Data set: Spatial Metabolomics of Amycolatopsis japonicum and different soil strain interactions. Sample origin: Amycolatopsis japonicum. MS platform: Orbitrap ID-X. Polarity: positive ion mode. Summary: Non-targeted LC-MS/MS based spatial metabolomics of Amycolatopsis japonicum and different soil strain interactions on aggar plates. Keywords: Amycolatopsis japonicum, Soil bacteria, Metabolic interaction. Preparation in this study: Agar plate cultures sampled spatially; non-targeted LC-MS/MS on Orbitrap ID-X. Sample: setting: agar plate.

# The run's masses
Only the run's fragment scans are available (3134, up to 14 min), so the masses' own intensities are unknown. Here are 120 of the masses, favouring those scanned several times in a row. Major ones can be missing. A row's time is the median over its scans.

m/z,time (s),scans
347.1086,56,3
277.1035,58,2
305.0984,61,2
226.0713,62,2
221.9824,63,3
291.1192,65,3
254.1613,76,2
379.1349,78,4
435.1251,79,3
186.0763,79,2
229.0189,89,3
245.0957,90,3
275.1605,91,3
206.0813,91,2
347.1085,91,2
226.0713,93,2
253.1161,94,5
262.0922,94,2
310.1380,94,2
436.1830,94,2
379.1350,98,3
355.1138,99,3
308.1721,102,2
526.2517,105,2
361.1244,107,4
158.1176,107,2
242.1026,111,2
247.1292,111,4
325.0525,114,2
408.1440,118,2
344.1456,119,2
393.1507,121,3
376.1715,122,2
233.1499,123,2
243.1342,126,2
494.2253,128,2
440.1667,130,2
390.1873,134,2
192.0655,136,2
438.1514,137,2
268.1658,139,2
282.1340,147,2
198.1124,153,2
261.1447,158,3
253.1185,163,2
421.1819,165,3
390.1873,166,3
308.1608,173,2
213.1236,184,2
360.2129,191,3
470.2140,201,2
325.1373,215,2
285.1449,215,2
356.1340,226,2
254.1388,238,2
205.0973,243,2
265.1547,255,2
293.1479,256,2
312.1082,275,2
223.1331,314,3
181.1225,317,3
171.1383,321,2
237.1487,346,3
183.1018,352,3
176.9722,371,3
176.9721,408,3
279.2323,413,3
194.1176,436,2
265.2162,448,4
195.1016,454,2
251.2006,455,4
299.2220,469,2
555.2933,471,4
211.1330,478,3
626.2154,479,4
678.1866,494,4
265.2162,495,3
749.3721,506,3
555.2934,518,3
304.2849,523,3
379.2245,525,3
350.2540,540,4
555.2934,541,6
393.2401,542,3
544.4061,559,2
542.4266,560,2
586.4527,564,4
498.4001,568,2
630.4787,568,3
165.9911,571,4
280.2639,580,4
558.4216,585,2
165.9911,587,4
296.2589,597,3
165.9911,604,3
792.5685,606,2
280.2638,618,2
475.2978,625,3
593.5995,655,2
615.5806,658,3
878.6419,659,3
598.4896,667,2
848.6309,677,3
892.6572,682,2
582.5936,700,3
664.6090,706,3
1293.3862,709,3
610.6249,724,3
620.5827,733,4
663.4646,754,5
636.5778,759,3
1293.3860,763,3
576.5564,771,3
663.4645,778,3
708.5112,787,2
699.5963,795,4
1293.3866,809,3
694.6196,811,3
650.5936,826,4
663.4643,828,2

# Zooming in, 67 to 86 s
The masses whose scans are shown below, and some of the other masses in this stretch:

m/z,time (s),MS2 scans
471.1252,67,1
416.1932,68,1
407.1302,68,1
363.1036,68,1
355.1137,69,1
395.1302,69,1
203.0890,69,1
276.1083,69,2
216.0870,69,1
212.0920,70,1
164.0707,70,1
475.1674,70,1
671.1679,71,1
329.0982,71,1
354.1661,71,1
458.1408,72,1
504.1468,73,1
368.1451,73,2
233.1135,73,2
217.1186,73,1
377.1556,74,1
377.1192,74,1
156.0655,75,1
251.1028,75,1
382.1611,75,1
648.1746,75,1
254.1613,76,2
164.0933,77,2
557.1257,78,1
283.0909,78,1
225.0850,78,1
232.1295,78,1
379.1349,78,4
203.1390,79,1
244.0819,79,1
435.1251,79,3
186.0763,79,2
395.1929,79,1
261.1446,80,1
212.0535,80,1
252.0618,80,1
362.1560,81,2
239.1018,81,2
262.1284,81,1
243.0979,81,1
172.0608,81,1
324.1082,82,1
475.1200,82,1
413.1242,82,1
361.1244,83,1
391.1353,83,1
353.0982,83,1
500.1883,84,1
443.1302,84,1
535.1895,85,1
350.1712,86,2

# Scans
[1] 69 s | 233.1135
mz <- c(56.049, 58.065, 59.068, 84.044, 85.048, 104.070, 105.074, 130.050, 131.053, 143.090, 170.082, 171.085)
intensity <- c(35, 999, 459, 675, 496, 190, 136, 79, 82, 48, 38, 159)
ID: Ion formula C9H17N2O5+; adduct and structure open. Class: Carboxylic acids and derivatives. Possibly formed in the source.

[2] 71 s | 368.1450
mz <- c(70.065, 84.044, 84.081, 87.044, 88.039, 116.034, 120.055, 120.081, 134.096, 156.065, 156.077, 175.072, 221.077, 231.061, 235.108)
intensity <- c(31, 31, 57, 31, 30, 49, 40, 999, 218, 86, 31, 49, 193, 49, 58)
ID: Likely formula C16H21N3O7 ([M+H]+, ion C16H22N3O7+). Class: Carboxylic acids and derivatives.
Candidates for C16H21N3O7 [M+H]+, with the chance of each:
  Phe-Ser-Asp, NC(Cc1ccccc1)C(=O)NC(CO)C(=O)NC(CC(=O)O)C(=O)O 0.06
  NC(Cc1ccccc1)C(=O)NC(CNC(CC(=O)O)C(=O)O)C(=O)O (in silico) 0.05
  something else 0.89

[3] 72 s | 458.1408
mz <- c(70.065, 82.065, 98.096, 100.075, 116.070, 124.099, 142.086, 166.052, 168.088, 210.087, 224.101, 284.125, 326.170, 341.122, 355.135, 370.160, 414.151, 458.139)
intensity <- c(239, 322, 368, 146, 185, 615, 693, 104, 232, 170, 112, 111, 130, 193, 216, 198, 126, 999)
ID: Neutral losses: CO2 to 414.151. By mass alone: 116.070 C5H10NO2+, 98.096 C6H12N+, 82.065 C5H8N+, 70.065 C4H8N+.

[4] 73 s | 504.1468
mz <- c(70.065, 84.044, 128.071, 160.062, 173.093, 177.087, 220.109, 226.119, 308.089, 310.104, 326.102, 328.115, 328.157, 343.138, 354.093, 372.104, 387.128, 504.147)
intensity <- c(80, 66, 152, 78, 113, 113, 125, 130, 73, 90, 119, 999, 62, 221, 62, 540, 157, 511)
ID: Neutral losses: C5H8O4 to 372.104, C6H8O6 to 328.115. By mass alone: 160.062 C7H6N5+, 128.071 C6H10NO2+, 84.044 C4H6NO+, 70.065 C4H8N+.

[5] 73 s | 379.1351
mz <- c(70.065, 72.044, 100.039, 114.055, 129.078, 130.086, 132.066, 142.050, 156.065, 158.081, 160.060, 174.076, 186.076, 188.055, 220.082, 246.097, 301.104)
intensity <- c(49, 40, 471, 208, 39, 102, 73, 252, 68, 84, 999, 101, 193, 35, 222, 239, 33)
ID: Assigned ions: 160.060 C6H10NO4+, 142.050 C6H8NO3+, 100.039 C4H6NO2+. Likely formula C14H22N2O10 ([M+H]+, ion C14H23N2O10+). Class: Carboxylic acids and derivatives.

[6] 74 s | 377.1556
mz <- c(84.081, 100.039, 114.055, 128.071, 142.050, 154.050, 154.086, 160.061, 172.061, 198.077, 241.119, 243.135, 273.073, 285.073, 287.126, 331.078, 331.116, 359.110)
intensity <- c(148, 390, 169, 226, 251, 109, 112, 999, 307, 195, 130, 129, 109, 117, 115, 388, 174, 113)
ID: Assigned ions: 198.077 C9H12NO4+, 172.061 C7H10NO4+, 160.061 C6H10NO4+, 142.050 C6H8NO3+, 128.071 C6H10NO2+, 100.039 C4H6NO2+. Ion formula probably C15H25N2O9+. Class: Carboxylic acids and derivatives.

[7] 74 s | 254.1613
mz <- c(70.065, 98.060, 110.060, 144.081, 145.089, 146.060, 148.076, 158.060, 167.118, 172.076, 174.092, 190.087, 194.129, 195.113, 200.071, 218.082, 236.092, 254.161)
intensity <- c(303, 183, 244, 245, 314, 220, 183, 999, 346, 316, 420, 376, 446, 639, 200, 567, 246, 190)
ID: Likely formula C11H19N5O2 ([M+H]+, ion C11H20N5O2+). A better scan would help confirm this.
Candidates for C11H19N5O2 [M+H]+, with the chance of each:
  Verpacamide A, NC(N)=NCCCC1NC(=O)C2CCCN2C1=O 0.27
  something else 0.73

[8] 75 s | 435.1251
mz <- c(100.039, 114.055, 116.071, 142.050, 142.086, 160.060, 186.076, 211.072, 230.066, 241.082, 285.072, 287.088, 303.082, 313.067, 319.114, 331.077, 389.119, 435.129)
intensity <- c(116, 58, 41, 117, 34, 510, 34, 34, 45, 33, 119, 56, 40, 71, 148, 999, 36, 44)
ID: Fragments: 331.077 C12H15N2O9+, 319.114 C12H19N2O8+, 285.072 C11H13N2O7+, 160.060 C6H10NO4+. Likely formula C16H22N2O12 ([M+H]+, ion C16H23N2O12+). Class: Carboxylic acids and derivatives.

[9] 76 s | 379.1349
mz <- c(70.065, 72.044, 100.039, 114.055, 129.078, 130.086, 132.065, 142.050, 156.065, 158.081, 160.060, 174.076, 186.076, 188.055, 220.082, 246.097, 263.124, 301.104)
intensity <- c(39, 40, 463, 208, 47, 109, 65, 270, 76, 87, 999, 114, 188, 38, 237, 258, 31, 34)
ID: Fragment formulas: 246.097 C10H16NO6+, 160.060 C6H10NO4+, 142.050 C6H8NO3+, 100.039 C4H6NO2+. Likely formula C14H22N2O10 ([M+H]+, ion C14H23N2O10+). Class: Carboxylic acids and derivatives.

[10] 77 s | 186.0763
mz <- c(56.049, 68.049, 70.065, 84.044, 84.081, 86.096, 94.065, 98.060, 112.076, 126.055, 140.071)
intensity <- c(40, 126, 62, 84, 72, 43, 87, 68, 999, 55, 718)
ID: Assigned ions: 140.071 C7H10NO2+, 112.076 C6H10NO+. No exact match. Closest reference: 2,6-Piperidinedicarboxylic acid, O=C(O)C1CCCC(C(=O)O)N1 ([M+H]+ 174.0761), shifted by +12.0000 (+C). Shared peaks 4, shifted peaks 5. Ion C8H12NO4+, neutral C8H11NO4. The link is tentative.

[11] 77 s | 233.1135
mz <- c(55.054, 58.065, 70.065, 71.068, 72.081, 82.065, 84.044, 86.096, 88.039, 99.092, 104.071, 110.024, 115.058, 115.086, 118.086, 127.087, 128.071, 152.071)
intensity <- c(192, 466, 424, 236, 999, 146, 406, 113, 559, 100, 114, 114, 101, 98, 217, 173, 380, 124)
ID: Fragments: 88.039 C3H6NO2+, 72.081 C4H10N+. Ion formula C9H17N2O5+; adduct and structure open. Class: Carboxylic acids and derivatives. Possibly formed in the source.

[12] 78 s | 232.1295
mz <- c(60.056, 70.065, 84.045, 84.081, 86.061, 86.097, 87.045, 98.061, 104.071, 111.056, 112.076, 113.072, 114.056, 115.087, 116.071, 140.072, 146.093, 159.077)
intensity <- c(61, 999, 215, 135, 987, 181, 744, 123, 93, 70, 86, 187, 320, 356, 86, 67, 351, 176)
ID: Fragment formulas: 87.045 C4H7O2+, 86.061 C4H8NO+, 70.065 C4H8N+. Likely formula C9H17N3O4 ([M+H]+, ion C9H18N3O4+). Class: Carboxylic acids and derivatives.

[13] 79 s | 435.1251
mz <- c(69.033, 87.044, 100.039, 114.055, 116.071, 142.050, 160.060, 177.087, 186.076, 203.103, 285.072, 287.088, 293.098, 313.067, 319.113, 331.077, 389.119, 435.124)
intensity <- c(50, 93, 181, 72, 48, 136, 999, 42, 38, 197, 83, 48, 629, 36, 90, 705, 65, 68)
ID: Likely formula C16H22N2O12 ([M+H]+, ion C16H23N2O12+). Class: Carboxylic acids and derivatives.

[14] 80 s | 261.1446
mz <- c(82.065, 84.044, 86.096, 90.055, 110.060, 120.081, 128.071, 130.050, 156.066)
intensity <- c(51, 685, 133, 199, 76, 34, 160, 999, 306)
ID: Peaks explained: 156.066 C7H10NO3+, 130.050 C5H8NO3+, 128.071 C6H10NO2+, 90.055 C3H8NO2+, 86.096 C5H12N+, 84.044 C4H6NO+. Likely formula C11H20N2O5 ([M+H]+, ion C11H21N2O5+). Class: Carboxylic acids and derivatives.

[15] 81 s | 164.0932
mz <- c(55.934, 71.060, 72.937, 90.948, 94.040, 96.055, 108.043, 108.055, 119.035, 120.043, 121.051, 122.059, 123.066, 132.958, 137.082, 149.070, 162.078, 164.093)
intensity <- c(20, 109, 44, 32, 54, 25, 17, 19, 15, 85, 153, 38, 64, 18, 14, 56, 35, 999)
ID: Assigned product ions: 121.051 C5H5N4+, 71.060 C3H7N2+. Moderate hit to 6-dimethylaminopurine, CN(C)c1ncnc2nc[nH]c12; C7H9N5 as [M+H]+. The formula is firmer than the structure. Class: Organoheterocyclic compounds > Imidazopyrimidines.

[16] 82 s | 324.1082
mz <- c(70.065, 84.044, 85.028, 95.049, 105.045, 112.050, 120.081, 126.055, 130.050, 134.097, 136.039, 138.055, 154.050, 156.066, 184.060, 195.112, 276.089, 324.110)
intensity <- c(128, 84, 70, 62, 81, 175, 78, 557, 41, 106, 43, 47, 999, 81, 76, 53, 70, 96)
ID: Ion formula probably C15H18NO7+.

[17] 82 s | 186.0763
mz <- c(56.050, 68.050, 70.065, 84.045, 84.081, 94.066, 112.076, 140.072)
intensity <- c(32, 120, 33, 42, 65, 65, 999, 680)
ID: Neutral losses: CH2O2 to 140.072, C2H2O3 to 112.076. Fragment formulas: 112.076 C6H10NO+, 94.066 C6H8N+, 68.050 C4H6N+. Likely formula C8H11NO4 ([M+H]+, ion C8H12NO4+).
Candidates for C8H11NO4 [M+H]+, with the chance of each:
  CC(=O)CN1C(=O)CCC1C(=O)O (in silico) 0.09
  1-(2-oxopropanoyl)pyrrolidine-2-carboxylic acid, CC(=O)C(=O)N1CCCC1C(=O)O 0.05
  something else 0.86

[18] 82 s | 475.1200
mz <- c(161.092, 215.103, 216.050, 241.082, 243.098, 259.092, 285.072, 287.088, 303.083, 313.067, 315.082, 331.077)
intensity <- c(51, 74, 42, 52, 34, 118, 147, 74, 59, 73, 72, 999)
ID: Tentative formulas, best first: C18H23N2O13+, score 0.75. If right, neutral C18H22N2O13, [M+H]+. Assuming C18H23N2O13+: assigned ions: 331.077 C12H15N2O9+, 285.072 C11H13N2O7+, 259.092 C10H15N2O6+, 215.103 C9H15N2O4+.

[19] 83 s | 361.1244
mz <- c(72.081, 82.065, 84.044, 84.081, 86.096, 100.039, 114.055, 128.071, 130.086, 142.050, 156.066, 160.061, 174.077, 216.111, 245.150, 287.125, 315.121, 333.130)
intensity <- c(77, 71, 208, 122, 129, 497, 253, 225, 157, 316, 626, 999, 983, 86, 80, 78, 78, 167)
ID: Comes out with scan 5, and the two masses fit one molecule, C14H22N2O10, as [M+H]+ there and [M+H-H2O]+ here. So this ion is probably C14H21N2O9+.

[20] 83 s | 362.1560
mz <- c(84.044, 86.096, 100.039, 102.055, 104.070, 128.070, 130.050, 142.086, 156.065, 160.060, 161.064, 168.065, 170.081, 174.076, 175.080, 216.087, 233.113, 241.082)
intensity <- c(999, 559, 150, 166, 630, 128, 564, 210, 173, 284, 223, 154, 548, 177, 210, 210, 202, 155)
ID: Neutral losses: C5H7NO3 to 233.113. Assigned product ions: 170.081 C8H12NO3+, 160.060 C6H10NO4+, 130.050 C5H8NO3+, 104.070 C4H10NO2+, 86.096 C5H12N+, 84.044 C4H6NO+. Ion formula probably C14H24N3O8+.
Candidates for C14H23N3O8 [M+H]+, with the chance of each:
  Val-Asp-Glu, CC(C)C(N)C(=O)NC(CC(=O)O)C(=O)NC(CCC(=O)O)C(=O)O 0.07
  Asp-Val-Glu, CC(C)C(NC(=O)C(N)CC(=O)O)C(=O)NC(CCC(=O)O)C(=O)O 0.06
  CCC(NC(=O)CCC(NC(=O)CCC(N)C(=O)O)C(=O)O)C(=O)O (in silico) 0.04
  something else 0.83

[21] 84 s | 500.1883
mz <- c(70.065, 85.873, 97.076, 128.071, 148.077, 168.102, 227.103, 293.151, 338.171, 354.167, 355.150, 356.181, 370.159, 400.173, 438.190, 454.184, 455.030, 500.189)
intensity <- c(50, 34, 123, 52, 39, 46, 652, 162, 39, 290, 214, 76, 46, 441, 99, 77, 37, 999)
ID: By mass alone: 168.102 C9H14NO2+, 128.071 C6H10NO2+, 97.076 C5H9N2+, 70.065 C4H8N+.

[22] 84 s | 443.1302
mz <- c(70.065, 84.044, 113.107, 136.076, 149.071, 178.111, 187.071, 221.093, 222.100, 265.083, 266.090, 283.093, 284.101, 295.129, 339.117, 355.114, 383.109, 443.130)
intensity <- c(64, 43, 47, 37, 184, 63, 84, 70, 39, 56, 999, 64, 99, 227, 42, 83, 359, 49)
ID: Neutral losses: C2H4O2 to 383.109. By mass alone: 70.065 C4H8N+.

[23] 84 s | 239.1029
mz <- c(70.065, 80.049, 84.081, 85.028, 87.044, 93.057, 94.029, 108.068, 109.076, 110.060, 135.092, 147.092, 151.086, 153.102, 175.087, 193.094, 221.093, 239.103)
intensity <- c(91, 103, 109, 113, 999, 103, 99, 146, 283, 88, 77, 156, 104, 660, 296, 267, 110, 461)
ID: Ion formula C11H15N2O4+; adduct and structure open.

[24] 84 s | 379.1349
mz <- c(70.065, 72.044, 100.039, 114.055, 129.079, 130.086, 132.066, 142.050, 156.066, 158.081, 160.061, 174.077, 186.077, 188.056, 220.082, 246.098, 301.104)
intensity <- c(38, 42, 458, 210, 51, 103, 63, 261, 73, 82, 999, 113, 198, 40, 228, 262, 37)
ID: Fragments: 246.098 C10H16NO6+, 160.061 C6H10NO4+, 142.050 C6H8NO3+, 100.039 C4H6NO2+. Likely formula C14H22N2O10 ([M+H]+, ion C14H23N2O10+). Class: Carboxylic acids and derivatives.

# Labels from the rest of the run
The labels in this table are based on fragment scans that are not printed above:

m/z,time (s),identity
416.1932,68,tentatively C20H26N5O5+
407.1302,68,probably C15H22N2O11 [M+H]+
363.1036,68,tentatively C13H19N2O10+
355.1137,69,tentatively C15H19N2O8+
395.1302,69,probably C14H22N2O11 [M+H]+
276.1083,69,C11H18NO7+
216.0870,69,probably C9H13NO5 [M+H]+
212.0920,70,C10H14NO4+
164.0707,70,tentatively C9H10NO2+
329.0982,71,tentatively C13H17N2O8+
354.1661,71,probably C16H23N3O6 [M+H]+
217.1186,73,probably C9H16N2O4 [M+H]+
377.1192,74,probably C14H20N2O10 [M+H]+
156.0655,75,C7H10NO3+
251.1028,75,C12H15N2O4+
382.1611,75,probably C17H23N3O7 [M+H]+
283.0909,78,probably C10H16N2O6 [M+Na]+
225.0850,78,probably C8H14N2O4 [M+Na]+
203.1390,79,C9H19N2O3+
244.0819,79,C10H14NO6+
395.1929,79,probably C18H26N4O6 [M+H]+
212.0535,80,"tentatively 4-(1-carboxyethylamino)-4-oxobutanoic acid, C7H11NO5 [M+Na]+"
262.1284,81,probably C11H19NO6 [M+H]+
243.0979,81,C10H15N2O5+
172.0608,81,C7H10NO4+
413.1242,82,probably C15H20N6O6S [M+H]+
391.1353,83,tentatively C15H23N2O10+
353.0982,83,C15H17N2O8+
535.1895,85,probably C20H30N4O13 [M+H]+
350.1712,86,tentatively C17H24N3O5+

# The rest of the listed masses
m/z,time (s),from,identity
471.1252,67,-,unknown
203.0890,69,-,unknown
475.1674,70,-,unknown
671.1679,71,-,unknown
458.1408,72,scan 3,unknown
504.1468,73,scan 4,unknown
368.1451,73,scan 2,probably C16H21N3O7 [M+H]+
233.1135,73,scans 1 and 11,C9H17N2O5+
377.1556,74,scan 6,tentatively C15H25N2O9+
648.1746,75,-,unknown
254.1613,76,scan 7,probably C11H19N5O2 [M+H]+
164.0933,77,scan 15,"tentatively 6-dimethylaminopurine or an isomer, C7H9N5 [M+H]+"
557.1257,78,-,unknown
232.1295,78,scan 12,probably C9H17N3O4 [M+H]+
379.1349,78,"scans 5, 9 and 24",probably C14H22N2O10 [M+H]+
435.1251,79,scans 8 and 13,probably C16H22N2O12 [M+H]+
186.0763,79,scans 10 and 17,probably C8H11NO4 [M+H]+
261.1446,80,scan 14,probably C11H20N2O5 [M+H]+
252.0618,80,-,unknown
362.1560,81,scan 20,tentatively C14H24N3O8+
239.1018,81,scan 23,C11H15N2O4+
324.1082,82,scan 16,tentatively C15H18NO7+
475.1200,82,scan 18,unknown
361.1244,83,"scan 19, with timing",probably [M+H-H2O]+ of the molecule that gives 379.1349 (C14H22N2O10)
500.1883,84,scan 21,unknown
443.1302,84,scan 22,unknown

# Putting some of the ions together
- At 78 s, 2 masses probably come from one molecule, C14H22N2O10: 379.1349 [M+H]+ and 361.1244 [M+H-H2O]+.